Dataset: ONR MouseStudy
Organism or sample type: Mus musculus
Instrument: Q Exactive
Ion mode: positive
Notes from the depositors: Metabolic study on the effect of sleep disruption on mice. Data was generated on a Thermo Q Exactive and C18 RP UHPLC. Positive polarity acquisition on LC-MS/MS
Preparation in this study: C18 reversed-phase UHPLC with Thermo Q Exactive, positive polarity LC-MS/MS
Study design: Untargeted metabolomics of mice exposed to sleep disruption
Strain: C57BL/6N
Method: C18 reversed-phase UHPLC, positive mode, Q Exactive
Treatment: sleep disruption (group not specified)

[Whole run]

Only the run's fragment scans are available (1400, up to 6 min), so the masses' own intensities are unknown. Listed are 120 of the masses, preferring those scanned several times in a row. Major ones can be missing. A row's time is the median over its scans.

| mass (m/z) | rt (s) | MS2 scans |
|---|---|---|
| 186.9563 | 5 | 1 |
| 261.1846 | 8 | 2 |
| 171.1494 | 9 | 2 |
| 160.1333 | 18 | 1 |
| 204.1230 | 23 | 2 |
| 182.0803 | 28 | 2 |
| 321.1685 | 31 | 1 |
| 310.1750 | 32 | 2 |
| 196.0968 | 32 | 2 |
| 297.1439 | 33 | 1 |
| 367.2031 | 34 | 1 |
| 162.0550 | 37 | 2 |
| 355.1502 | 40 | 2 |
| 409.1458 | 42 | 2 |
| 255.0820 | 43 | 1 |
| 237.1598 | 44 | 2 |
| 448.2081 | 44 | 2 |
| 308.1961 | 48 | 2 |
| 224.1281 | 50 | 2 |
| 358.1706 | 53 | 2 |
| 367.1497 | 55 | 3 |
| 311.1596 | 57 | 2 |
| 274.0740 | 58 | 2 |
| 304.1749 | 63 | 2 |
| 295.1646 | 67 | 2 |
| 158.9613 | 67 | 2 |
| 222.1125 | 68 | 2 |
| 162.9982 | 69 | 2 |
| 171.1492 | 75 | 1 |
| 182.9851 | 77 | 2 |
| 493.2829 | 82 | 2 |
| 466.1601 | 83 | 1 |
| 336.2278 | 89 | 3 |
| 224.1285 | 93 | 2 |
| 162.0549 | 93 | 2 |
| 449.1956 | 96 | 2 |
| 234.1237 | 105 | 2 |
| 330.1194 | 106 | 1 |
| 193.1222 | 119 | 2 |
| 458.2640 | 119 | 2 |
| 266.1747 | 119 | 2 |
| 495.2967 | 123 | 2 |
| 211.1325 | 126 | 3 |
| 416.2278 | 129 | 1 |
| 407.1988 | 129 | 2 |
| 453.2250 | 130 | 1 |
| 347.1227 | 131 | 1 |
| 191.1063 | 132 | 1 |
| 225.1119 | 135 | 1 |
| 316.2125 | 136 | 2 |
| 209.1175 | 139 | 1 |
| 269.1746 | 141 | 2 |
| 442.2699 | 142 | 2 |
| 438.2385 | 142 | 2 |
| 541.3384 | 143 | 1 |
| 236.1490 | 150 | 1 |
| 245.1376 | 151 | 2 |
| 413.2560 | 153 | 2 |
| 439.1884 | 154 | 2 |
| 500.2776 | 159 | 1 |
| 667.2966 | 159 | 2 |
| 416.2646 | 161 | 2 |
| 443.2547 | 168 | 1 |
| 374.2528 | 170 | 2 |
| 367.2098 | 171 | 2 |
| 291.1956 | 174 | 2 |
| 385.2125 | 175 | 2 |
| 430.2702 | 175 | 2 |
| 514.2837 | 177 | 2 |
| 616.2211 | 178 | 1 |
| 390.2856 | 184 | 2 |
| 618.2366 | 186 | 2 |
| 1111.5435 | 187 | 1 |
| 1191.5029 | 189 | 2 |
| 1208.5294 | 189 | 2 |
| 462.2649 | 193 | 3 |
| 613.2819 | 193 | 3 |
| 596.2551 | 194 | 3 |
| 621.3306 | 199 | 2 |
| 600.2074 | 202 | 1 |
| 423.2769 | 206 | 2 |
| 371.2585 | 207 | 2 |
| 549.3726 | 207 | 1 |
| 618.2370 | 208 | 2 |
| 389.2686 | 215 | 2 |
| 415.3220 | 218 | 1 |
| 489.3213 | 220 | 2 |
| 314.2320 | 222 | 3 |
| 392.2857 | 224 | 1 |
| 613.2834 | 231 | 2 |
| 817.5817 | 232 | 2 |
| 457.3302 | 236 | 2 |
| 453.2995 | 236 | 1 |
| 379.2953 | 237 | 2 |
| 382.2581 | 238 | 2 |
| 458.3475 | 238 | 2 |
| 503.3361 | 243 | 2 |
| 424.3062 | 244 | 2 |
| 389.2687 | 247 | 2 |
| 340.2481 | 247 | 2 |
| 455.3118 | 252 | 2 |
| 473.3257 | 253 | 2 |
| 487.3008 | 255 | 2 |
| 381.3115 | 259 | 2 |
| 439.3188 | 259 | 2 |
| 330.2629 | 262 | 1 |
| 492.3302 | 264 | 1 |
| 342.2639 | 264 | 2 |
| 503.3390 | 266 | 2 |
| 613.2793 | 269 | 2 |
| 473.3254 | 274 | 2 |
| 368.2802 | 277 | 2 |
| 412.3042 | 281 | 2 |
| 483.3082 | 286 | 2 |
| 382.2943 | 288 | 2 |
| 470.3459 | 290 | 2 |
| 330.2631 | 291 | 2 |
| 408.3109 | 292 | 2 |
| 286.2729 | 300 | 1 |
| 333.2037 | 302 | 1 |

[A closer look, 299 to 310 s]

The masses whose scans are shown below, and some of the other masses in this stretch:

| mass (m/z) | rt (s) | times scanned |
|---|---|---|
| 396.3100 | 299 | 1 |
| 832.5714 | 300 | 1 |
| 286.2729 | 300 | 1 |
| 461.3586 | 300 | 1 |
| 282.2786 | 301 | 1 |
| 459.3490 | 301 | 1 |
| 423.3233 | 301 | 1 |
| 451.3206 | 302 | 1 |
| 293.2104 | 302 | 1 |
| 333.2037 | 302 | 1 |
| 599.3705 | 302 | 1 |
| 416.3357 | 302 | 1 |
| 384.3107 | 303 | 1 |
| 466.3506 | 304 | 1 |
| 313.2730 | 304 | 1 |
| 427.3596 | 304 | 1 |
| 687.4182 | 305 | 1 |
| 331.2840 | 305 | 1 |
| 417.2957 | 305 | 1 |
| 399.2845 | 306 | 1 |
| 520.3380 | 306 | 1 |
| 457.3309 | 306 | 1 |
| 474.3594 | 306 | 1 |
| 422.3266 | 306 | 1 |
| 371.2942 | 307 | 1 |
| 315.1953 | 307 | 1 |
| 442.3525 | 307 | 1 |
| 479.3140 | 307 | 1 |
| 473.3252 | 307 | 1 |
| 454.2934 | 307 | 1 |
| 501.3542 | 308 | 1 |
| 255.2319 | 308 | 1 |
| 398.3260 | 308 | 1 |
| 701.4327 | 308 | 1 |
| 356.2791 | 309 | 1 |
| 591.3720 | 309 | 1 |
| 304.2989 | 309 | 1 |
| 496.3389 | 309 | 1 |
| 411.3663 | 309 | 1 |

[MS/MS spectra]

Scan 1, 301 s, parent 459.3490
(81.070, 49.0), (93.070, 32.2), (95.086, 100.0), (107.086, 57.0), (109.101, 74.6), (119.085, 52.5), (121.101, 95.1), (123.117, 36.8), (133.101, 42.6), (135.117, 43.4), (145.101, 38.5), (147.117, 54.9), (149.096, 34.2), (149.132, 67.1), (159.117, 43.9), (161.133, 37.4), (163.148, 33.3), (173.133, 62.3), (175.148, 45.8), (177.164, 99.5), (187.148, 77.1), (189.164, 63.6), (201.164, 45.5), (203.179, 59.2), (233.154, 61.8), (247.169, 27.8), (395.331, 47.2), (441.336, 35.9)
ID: C29H47O4+; most likely C29H46O4 as [M+H]+. No structure assigned. Estimated probability 0.94.
Fragment ions: 441.336 C29H45O3+ loss of H2O; 395.331 C28H43O+ loss of CH2O2 + H2O; 247.169 C16H23O2+; 233.154 C15H21O2+; 203.179 C15H23+; 201.164 C15H21+; 189.164 C14H21+; 187.148 C14H19+; 177.164 C13H21+; 175.148 C13H19+; 173.133 C13H17+; 163.148 C12H19+; 161.133 C12H17+; 159.117 C12H15+; 149.132 C11H17+; 149.096 C10H13O+; 147.117 C11H15+; 145.101 C11H13+; 135.117 C10H15+; 123.117 C9H15+; 119.085 C9H11+; 109.101 C8H13+; 107.086 C8H11+; 95.086 C7H11+; 93.070 C7H9+; 81.070 C6H9+

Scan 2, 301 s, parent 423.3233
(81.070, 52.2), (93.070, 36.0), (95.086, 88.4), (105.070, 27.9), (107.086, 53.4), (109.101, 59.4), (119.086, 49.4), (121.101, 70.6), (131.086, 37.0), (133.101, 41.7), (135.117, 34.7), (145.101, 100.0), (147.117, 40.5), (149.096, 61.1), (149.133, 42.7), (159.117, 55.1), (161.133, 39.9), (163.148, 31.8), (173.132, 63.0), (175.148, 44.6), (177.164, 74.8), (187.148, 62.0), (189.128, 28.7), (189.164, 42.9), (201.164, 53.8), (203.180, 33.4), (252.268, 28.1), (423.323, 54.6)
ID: The ion is C29H43O2+. Estimated probability 0.92.
Fragment ions: 423.323 C29H43O2+ (precursor); 203.180 C15H23+; 201.164 C15H21+; 189.164 C14H21+; 189.128 C13H17O+; 187.148 C14H19+; 177.164 C13H21+; 175.148 C13H19+; 173.132 C13H17+; 163.148 C12H19+; 161.133 C12H17+; 159.117 C12H15+; 149.133 C11H17+; 149.096 C10H13O+; 147.117 C11H15+; 145.101 C11H13+; 135.117 C10H15+; 131.086 C10H11+; 119.086 C9H11+; 109.101 C8H13+; 107.086 C8H11+; 105.070 C8H9+; 95.086 C7H11+; 93.070 C7H9+; 81.070 C6H9+

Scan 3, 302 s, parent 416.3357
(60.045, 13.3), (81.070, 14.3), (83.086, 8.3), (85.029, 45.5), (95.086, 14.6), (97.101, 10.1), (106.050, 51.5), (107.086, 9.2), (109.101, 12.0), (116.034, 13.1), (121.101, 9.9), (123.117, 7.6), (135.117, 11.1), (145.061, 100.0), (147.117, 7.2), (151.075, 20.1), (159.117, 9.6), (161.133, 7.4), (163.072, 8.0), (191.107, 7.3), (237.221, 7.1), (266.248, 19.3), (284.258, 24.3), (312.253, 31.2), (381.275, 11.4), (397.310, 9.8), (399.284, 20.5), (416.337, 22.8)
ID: Lipid: CAR 16:0;O (C23H45NO5, [M+H]+).
Fragment ions: 416.337 C23H46NO5+ (precursor); 312.253 C18H34NO3+; 284.258 C17H34NO2+; 266.248 C17H32NO+; 237.221 C16H29O+; 191.107 C12H15O2+; 161.133 C12H17+; 159.117 C12H15+; 151.075 C9H11O2+; 147.117 C11H15+; 135.117 C10H15+; 123.117 C9H15+; 116.034 C4H6NO3+; 109.101 C8H13+; 107.086 C8H11+; 106.050 C3H8NO3+; 97.101 C7H13+; 95.086 C7H11+; 85.029 C4H5O2+; 83.086 C6H11+; 81.070 C6H9+; 60.045 C2H6NO+

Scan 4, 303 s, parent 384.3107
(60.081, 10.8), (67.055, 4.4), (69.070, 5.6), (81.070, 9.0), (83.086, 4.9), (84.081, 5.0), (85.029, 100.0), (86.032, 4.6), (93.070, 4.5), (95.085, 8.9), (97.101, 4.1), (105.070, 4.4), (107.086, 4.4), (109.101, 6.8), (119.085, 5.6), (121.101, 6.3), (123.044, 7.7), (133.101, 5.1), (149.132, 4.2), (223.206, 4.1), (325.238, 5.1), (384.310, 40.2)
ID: acylcarnitine; CAR 15:1; C22H41NO4; [M+H]+.
Fragment ions: 384.310 C22H42NO4+ (precursor); 325.238 C19H33O4+ loss of C3H9N; 223.206 C15H27O+; 149.132 C11H17+; 123.044 C7H7O2+; 119.085 C9H11+; 109.101 C8H13+; 107.086 C8H11+; 105.070 C8H9+; 97.101 C7H13+; 95.085 C7H11+; 93.070 C7H9+; 85.029 C4H5O2+; 84.081 C5H10N+; 83.086 C6H11+; 81.070 C6H9+; 69.070 C5H9+; 67.055 C5H7+; 60.081 C3H10N+

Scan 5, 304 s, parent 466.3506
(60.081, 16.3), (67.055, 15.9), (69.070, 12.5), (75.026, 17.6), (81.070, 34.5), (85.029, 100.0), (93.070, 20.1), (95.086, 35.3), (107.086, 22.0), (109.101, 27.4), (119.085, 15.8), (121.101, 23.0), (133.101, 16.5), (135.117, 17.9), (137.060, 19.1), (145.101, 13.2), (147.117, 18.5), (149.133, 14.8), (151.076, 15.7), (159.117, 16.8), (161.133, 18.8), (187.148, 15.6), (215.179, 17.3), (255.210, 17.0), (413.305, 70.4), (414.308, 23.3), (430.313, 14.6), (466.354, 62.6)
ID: Lipid: CAR 20:3;O (C27H47NO5, [M+H]+).
Fragment ions: 466.354 C27H48NO5+ (precursor); 413.305 C27H41O3+ loss of 2 H2O + NH3; 255.210 C19H27+; 215.179 C16H23+; 187.148 C14H19+; 161.133 C12H17+; 159.117 C12H15+; 151.076 C9H11O2+; 149.133 C11H17+; 147.117 C11H15+; 145.101 C11H13+; 137.060 C8H9O2+; 135.117 C10H15+; 119.085 C9H11+; 109.101 C8H13+; 107.086 C8H11+; 95.086 C7H11+; 93.070 C7H9+; 85.029 C4H5O2+; 81.070 C6H9+; 69.070 C5H9+; 67.055 C5H7+; 60.081 C3H10N+

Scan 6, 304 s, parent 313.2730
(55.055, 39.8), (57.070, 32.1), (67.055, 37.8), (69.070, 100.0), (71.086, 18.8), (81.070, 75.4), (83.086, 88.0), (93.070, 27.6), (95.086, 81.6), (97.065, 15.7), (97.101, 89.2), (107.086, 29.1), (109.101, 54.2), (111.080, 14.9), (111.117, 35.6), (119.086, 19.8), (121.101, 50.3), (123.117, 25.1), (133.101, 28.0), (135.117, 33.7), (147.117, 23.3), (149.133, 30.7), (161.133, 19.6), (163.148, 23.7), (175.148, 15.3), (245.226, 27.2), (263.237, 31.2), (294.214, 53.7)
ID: The ion is C19H37O3+. Estimated probability 1.00.
Fragment ions: 263.237 C18H31O+; 245.226 C18H29+; 163.148 C12H19+; 161.133 C12H17+; 149.133 C11H17+; 147.117 C11H15+; 135.117 C10H15+; 123.117 C9H15+; 119.086 C9H11+; 111.117 C8H15+; 111.080 C7H11O+; 109.101 C8H13+; 107.086 C8H11+; 97.101 C7H13+; 97.065 C6H9O+; 95.086 C7H11+; 93.070 C7H9+; 83.086 C6H11+; 81.070 C6H9+; 71.086 C5H11+; 69.070 C5H9+; 67.055 C5H7+; 57.070 C4H9+; 55.055 C4H7+

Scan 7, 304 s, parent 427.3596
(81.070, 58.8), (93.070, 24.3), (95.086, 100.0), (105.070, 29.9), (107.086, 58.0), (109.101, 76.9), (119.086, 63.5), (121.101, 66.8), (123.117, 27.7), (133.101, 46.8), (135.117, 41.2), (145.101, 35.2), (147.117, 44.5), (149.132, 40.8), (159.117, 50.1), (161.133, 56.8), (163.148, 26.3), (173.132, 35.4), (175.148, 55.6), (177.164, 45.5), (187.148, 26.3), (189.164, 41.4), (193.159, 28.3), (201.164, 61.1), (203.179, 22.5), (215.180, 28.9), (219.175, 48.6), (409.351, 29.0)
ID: The ion is C29H47O2+. Estimated probability 1.00. Class: Prenol lipids.
Fragment ions: 219.175 C15H23O+; 215.180 C16H23+; 203.179 C15H23+; 201.164 C15H21+; 193.159 C13H21O+; 189.164 C14H21+; 187.148 C14H19+; 177.164 C13H21+; 175.148 C13H19+; 173.132 C13H17+; 163.148 C12H19+; 161.133 C12H17+; 159.117 C12H15+; 149.132 C11H17+; 147.117 C11H15+; 145.101 C11H13+; 135.117 C10H15+; 123.117 C9H15+; 119.086 C9H11+; 109.101 C8H13+; 107.086 C8H11+; 105.070 C8H9+; 95.086 C7H11+; 93.070 C7H9+; 81.070 C6H9+

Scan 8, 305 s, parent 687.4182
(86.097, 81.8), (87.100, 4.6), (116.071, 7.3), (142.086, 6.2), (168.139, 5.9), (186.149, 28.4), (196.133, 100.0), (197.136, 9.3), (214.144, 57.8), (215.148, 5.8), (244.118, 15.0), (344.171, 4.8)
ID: C33H59N4O11+; most likely C33H55N3O11 as [M+NH4]+. No structure assigned. Estimated probability 0.94.
Ranked candidates for C33H55N3O11 [M+NH4]+: CC(C)C1OC(=O)C(C(C)C)N(C)C(=O)C(C(C)C)OC(=O)C(C(C)C(=O)O)N(C)C(=O)C(C(C)C)OC(=O)C(C(C)C)N(C)C1=O (in silico): 0.20; CC(C)C1OC(=O)C(C(C)C)N(C)C(=O)C(C(C)C)OC(=O)C(C(C)C)N(C)C(=O)C(C(C)C(=O)O)OC(=O)C(C(C)C)N(C)C1=O (in silico): 0.03; other: 0.77
Fragment ions: 344.171 C16H26NO7+; 244.118 C11H18NO5+; 214.144 C11H20NO3+; 196.133 C11H18NO2+; 186.149 C10H20NO2+; 168.139 C10H18NO+; 142.086 C7H12NO2+; 116.071 C5H10NO2+; 86.097 C5H12N+

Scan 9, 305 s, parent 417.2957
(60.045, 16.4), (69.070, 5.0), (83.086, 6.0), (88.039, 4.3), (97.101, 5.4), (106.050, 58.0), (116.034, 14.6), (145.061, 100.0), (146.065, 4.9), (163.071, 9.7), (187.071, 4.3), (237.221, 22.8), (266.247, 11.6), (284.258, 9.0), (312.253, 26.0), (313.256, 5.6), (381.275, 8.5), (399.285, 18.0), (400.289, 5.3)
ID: C21H41N2O6+; most likely C21H40N2O6 as [M+H]+. No structure assigned. Estimated probability 1.00.
Ranked candidates for C21H40N2O6 [M+H]+: CCCCCCCCCCCCCC(O)CC(=O)NCC(=O)NC(CO)C(=O)O (in silico): 0.15; CC(C)CCCCCCCCCCC(O)CC(=O)NCC(=O)NC(CO)C(=O)O (in silico): 0.06; other: 0.79
Fragment ions: 399.285 C21H39N2O5+ loss of H2O; 381.275 C21H37N2O4+ loss of 2 H2O; 312.253 C18H34NO3+; 284.258 C17H34NO2+; 266.247 C17H32NO+; 237.221 C16H29O+; 187.071 C7H11N2O4+; 163.071 C5H11N2O4+; 145.061 C5H9N2O3+; 116.034 C4H6NO3+; 106.050 C3H8NO3+; 97.101 C7H13+; 88.039 C3H6NO2+; 83.086 C6H11+; 69.070 C5H9+; 60.045 C2H6NO+

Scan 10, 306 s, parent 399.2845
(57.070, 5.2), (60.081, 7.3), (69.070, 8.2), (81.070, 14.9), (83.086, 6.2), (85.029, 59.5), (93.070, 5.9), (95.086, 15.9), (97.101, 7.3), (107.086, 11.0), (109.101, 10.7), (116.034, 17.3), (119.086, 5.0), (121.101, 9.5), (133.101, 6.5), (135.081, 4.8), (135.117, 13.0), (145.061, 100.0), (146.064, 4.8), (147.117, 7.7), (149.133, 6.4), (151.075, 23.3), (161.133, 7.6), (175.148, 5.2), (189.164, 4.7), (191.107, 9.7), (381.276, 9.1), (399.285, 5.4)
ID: Elutes with scan 9, and together they fit one molecule, C21H40N2O6, as [M+H]+ there and [M+H-H2O]+ here. That would make the ion C21H39N2O5+.
Fragment ions: 399.285 C21H39N2O5+ (precursor); 381.276 C21H37N2O4+ loss of H2O; 191.107 C12H15O2+; 189.164 C14H21+; 175.148 C13H19+; 161.133 C12H17+; 151.075 C9H11O2+; 149.133 C11H17+; 147.117 C11H15+; 145.061 C5H9N2O3+; 135.117 C10H15+; 135.081 C9H11O+; 119.086 C9H11+; 116.034 C4H6NO3+; 109.101 C8H13+; 107.086 C8H11+; 97.101 C7H13+; 95.086 C7H11+; 93.070 C7H9+; 85.029 C4H5O2+; 83.086 C6H11+; 81.070 C6H9+; 69.070 C5H9+; 60.081 C3H10N+; 57.070 C4H9+

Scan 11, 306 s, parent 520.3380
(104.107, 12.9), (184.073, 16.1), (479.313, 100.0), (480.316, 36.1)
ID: The ion is C26H51NO7P+. Estimated probability 0.95.
Fragment ions: 479.313 C24H48O7P+ loss of C2H3N; 184.073 C5H15NO4P+; 104.107 C5H14NO+

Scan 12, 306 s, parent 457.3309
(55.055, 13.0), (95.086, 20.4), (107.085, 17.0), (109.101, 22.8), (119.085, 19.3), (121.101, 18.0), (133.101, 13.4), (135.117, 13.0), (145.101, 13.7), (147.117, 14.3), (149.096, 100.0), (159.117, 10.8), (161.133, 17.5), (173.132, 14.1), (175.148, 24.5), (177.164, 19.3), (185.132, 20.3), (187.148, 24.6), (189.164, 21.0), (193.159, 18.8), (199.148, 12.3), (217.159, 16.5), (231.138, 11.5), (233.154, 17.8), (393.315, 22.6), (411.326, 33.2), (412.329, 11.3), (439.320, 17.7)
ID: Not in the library, but it fragments like Betulonic acid (C=C(C)C1CCC2(C(=O)O)CCC3(C)C(CCC4C5(C)CCC(=O)C(C)(C)C5CCC43C)C12) offset by +1.9793 = +O -CH2. Ion C29H45O4+, neutral C29H44O4. The formula is firmer than the structure.
Fragment ions: 439.320 C29H43O3+ loss of H2O; 411.326 C28H43O2+ loss of CH2O2; 393.315 C28H41O+ loss of CH2O2 + H2O; 233.154 C15H21O2+; 217.159 C15H21O+; 193.159 C13H21O+; 189.164 C14H21+; 187.148 C14H19+; 185.132 C14H17+; 177.164 C13H21+; 175.148 C13H19+; 173.132 C13H17+; 161.133 C12H17+; 159.117 C12H15+; 149.096 C10H13O+; 147.117 C11H15+; 145.101 C11H13+; 135.117 C10H15+; 119.085 C9H11+; 109.101 C8H13+; 107.085 C8H11+; 95.086 C7H11+

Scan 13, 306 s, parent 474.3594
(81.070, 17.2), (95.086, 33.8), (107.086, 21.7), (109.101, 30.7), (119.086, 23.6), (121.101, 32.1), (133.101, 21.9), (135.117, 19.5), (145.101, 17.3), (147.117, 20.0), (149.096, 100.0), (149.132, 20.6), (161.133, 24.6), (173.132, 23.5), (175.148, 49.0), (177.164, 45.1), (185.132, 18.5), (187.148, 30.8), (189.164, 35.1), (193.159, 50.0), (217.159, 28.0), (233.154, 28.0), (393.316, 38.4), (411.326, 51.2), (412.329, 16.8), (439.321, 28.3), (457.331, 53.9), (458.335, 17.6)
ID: C29H48NO4+; most likely C29H44O4 as [M+NH4]+. No structure assigned. Estimated probability 0.98.
Fragment ions: 457.331 C29H45O4+ loss of NH3; 439.321 C29H43O3+ loss of H2O + NH3; 411.326 C28H43O2+ loss of CH5NO2; 393.316 C28H41O+; 233.154 C15H21O2+; 217.159 C15H21O+; 193.159 C13H21O+; 189.164 C14H21+; 187.148 C14H19+; 185.132 C14H17+; 177.164 C13H21+; 175.148 C13H19+; 173.132 C13H17+; 161.133 C12H17+; 149.132 C11H17+; 149.096 C10H13O+; 147.117 C11H15+; 145.101 C11H13+; 135.117 C10H15+; 119.086 C9H11+; 109.101 C8H13+; 107.086 C8H11+; 95.086 C7H11+; 81.070 C6H9+

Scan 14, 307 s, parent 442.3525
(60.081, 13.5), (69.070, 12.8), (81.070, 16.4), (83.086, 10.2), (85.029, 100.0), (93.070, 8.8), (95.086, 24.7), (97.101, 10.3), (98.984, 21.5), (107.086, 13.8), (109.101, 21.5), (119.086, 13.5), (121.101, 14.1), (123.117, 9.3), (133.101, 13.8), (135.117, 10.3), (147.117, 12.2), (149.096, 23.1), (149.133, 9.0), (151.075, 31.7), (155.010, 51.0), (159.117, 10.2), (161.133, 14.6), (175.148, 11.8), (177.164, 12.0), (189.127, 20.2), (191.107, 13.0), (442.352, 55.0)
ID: acylcarnitine; CAR 18:1;O; C25H47NO5; [M+H]+.
Fragment ions: 442.352 C25H48NO5+ (precursor); 191.107 C12H15O2+; 189.127 C13H17O+; 177.164 C13H21+; 175.148 C13H19+; 161.133 C12H17+; 159.117 C12H15+; 151.075 C9H11O2+; 149.133 C11H17+; 149.096 C10H13O+; 147.117 C11H15+; 135.117 C10H15+; 123.117 C9H15+; 119.086 C9H11+; 109.101 C8H13+; 107.086 C8H11+; 97.101 C7H13+; 95.086 C7H11+; 93.070 C7H9+; 85.029 C4H5O2+; 83.086 C6H11+; 81.070 C6H9+; 69.070 C5H9+; 60.081 C3H10N+

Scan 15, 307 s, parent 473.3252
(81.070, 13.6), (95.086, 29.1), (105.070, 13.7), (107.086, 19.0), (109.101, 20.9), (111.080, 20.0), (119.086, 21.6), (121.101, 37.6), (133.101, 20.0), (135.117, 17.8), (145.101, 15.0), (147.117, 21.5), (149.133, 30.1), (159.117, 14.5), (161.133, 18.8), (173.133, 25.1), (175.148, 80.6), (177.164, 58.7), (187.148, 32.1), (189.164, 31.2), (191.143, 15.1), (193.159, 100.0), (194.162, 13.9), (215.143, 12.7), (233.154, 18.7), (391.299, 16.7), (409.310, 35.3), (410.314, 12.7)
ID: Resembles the [M+H]+ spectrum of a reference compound (C=C(C)C1CCC2(C(=O)O)CCC3(C)C(CCC4C5(C)CCC(=O)C(C)(C)C5C(O)CC43C)C12, m/z 471.3469); the precursor differs by +O -CH2. So [M+H]+ of C29H44O5. The formula is firmer than the structure.
Fragment ions: 409.310 C28H41O2+ loss of CH2O2 + H2O; 391.299 C28H39O+; 233.154 C15H21O2+; 215.143 C15H19O+; 193.159 C13H21O+; 191.143 C13H19O+; 189.164 C14H21+; 187.148 C14H19+; 177.164 C13H21+; 175.148 C13H19+; 173.133 C13H17+; 161.133 C12H17+; 159.117 C12H15+; 149.133 C11H17+; 147.117 C11H15+; 145.101 C11H13+; 135.117 C10H15+; 119.086 C9H11+; 111.080 C7H11O+; 109.101 C8H13+; 107.086 C8H11+; 105.070 C8H9+; 95.086 C7H11+; 81.070 C6H9+

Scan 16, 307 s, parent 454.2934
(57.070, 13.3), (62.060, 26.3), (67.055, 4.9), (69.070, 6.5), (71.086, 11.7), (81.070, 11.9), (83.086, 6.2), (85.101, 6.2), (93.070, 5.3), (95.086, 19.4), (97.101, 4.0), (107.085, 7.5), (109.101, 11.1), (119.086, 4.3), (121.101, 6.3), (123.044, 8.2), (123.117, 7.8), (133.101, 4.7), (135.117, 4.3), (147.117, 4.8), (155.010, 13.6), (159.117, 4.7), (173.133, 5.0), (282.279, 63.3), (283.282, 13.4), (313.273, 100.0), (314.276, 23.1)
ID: LPE 16:0, C21H44NO7P, [M+H]+; lysophosphatidylethanolamine by its class-specific fragments.
Fragment ions: 313.273 C19H37O3+; 282.279 C18H36NO+; 173.133 C13H17+; 159.117 C12H15+; 155.010 C3H8O5P+; 147.117 C11H15+; 135.117 C10H15+; 123.117 C9H15+; 123.044 C7H7O2+; 119.086 C9H11+; 109.101 C8H13+; 107.085 C8H11+; 97.101 C7H13+; 95.086 C7H11+; 93.070 C7H9+; 85.101 C6H13+; 83.086 C6H11+; 81.070 C6H9+; 71.086 C5H11+; 69.070 C5H9+; 67.055 C5H7+; 62.060 C2H8NO+; 57.070 C4H9+

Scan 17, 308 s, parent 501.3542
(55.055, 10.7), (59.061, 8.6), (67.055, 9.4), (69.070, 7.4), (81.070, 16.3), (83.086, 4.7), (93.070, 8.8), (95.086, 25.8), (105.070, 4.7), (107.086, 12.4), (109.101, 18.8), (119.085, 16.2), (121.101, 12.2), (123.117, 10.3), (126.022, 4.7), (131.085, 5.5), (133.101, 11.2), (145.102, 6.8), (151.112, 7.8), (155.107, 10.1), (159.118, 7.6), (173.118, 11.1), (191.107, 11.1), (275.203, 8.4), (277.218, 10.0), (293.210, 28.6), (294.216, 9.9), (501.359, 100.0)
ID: Ion formula probably C31H49O5+. A better scan would help confirm this. Estimated probability 0.70.
Fragment ions: 501.359 C31H49O5+ (precursor); 293.210 C18H29O3+; 277.218 C18H29O2+; 191.107 C12H15O2+; 173.118 C9H17O3+; 159.118 C12H15+; 155.107 C9H15O2+; 151.112 C10H15O+; 145.102 C11H13+; 131.085 C10H11+; 123.117 C9H15+; 119.085 C9H11+; 109.101 C8H13+; 107.086 C8H11+; 105.070 C8H9+; 95.086 C7H11+; 93.070 C7H9+; 83.086 C6H11+; 81.070 C6H9+; 69.070 C5H9+; 67.055 C5H7+; 55.055 C4H7+

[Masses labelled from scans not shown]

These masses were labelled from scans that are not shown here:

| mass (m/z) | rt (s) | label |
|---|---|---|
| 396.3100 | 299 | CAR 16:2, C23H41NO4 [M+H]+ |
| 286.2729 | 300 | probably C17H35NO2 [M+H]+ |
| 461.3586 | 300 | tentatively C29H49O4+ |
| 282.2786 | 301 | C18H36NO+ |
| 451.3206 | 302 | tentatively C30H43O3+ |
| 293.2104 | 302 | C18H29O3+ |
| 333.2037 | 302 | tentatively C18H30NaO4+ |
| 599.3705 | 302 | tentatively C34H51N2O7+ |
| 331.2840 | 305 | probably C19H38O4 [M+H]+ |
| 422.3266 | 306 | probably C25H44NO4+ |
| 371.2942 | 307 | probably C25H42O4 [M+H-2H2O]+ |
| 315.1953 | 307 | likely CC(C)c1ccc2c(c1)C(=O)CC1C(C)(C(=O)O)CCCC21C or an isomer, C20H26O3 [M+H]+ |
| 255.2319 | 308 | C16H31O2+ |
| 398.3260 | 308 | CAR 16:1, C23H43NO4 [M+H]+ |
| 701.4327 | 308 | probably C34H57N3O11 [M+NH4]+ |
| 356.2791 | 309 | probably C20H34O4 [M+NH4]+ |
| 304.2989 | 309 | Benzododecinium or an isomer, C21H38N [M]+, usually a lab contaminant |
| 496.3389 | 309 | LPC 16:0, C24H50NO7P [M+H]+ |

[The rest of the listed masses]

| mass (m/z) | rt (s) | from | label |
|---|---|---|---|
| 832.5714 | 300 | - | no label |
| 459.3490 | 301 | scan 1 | probably C29H46O4 [M+H]+ |
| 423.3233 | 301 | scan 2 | C29H43O2+ |
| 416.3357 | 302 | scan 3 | CAR 16:0;O, C23H45NO5 [M+H]+ |
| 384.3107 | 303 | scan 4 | CAR 15:1, C22H41NO4 [M+H]+ |
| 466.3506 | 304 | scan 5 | CAR 20:3;O, C27H47NO5 [M+H]+ |
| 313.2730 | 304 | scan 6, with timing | probably [M+H-H2O]+ of the molecule that gives 331.2840 (C19H38O4) |
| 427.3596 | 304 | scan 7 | C29H47O2+ |
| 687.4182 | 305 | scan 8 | probably C33H55N3O11 [M+NH4]+ |
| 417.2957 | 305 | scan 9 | probably C21H40N2O6 [M+H]+ |
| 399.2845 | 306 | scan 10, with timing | probably [M+H-H2O]+ of the molecule that gives 417.2957 (C21H40N2O6) |
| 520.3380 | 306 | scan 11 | C26H51NO7P+ |
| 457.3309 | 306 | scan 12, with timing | probably [M+H]+ of the molecule that gives 474.3594 (C29H44O4) |
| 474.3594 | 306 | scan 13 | probably C29H44O4 [M+NH4]+ |
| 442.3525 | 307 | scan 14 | CAR 18:1;O, C25H47NO5 [M+H]+ |
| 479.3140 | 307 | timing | probably [M+Na]+ of the molecule that gives 474.3594 (C29H44O4) |
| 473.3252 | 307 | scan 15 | probably C29H44O5 [M+H]+ |
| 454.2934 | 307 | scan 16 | LPE 16:0, C21H44NO7P [M+H]+ |
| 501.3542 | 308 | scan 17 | tentatively C31H49O5+ |
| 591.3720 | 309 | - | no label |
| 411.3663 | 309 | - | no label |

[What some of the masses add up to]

- At 305 s, 2 masses probably come from one molecule, C19H38O4: 331.2840 [M+H]+ and 313.2730 [M+H-H2O]+.
- At 305 s, 2 masses probably come from one molecule, C21H40N2O6: 417.2957 [M+H]+ and 399.2845 [M+H-H2O]+.
- At 306 s, 3 masses probably come from one molecule, C29H44O4: 474.3594 [M+NH4]+, 457.3309 [M+H]+ and 479.3140 [M+Na]+.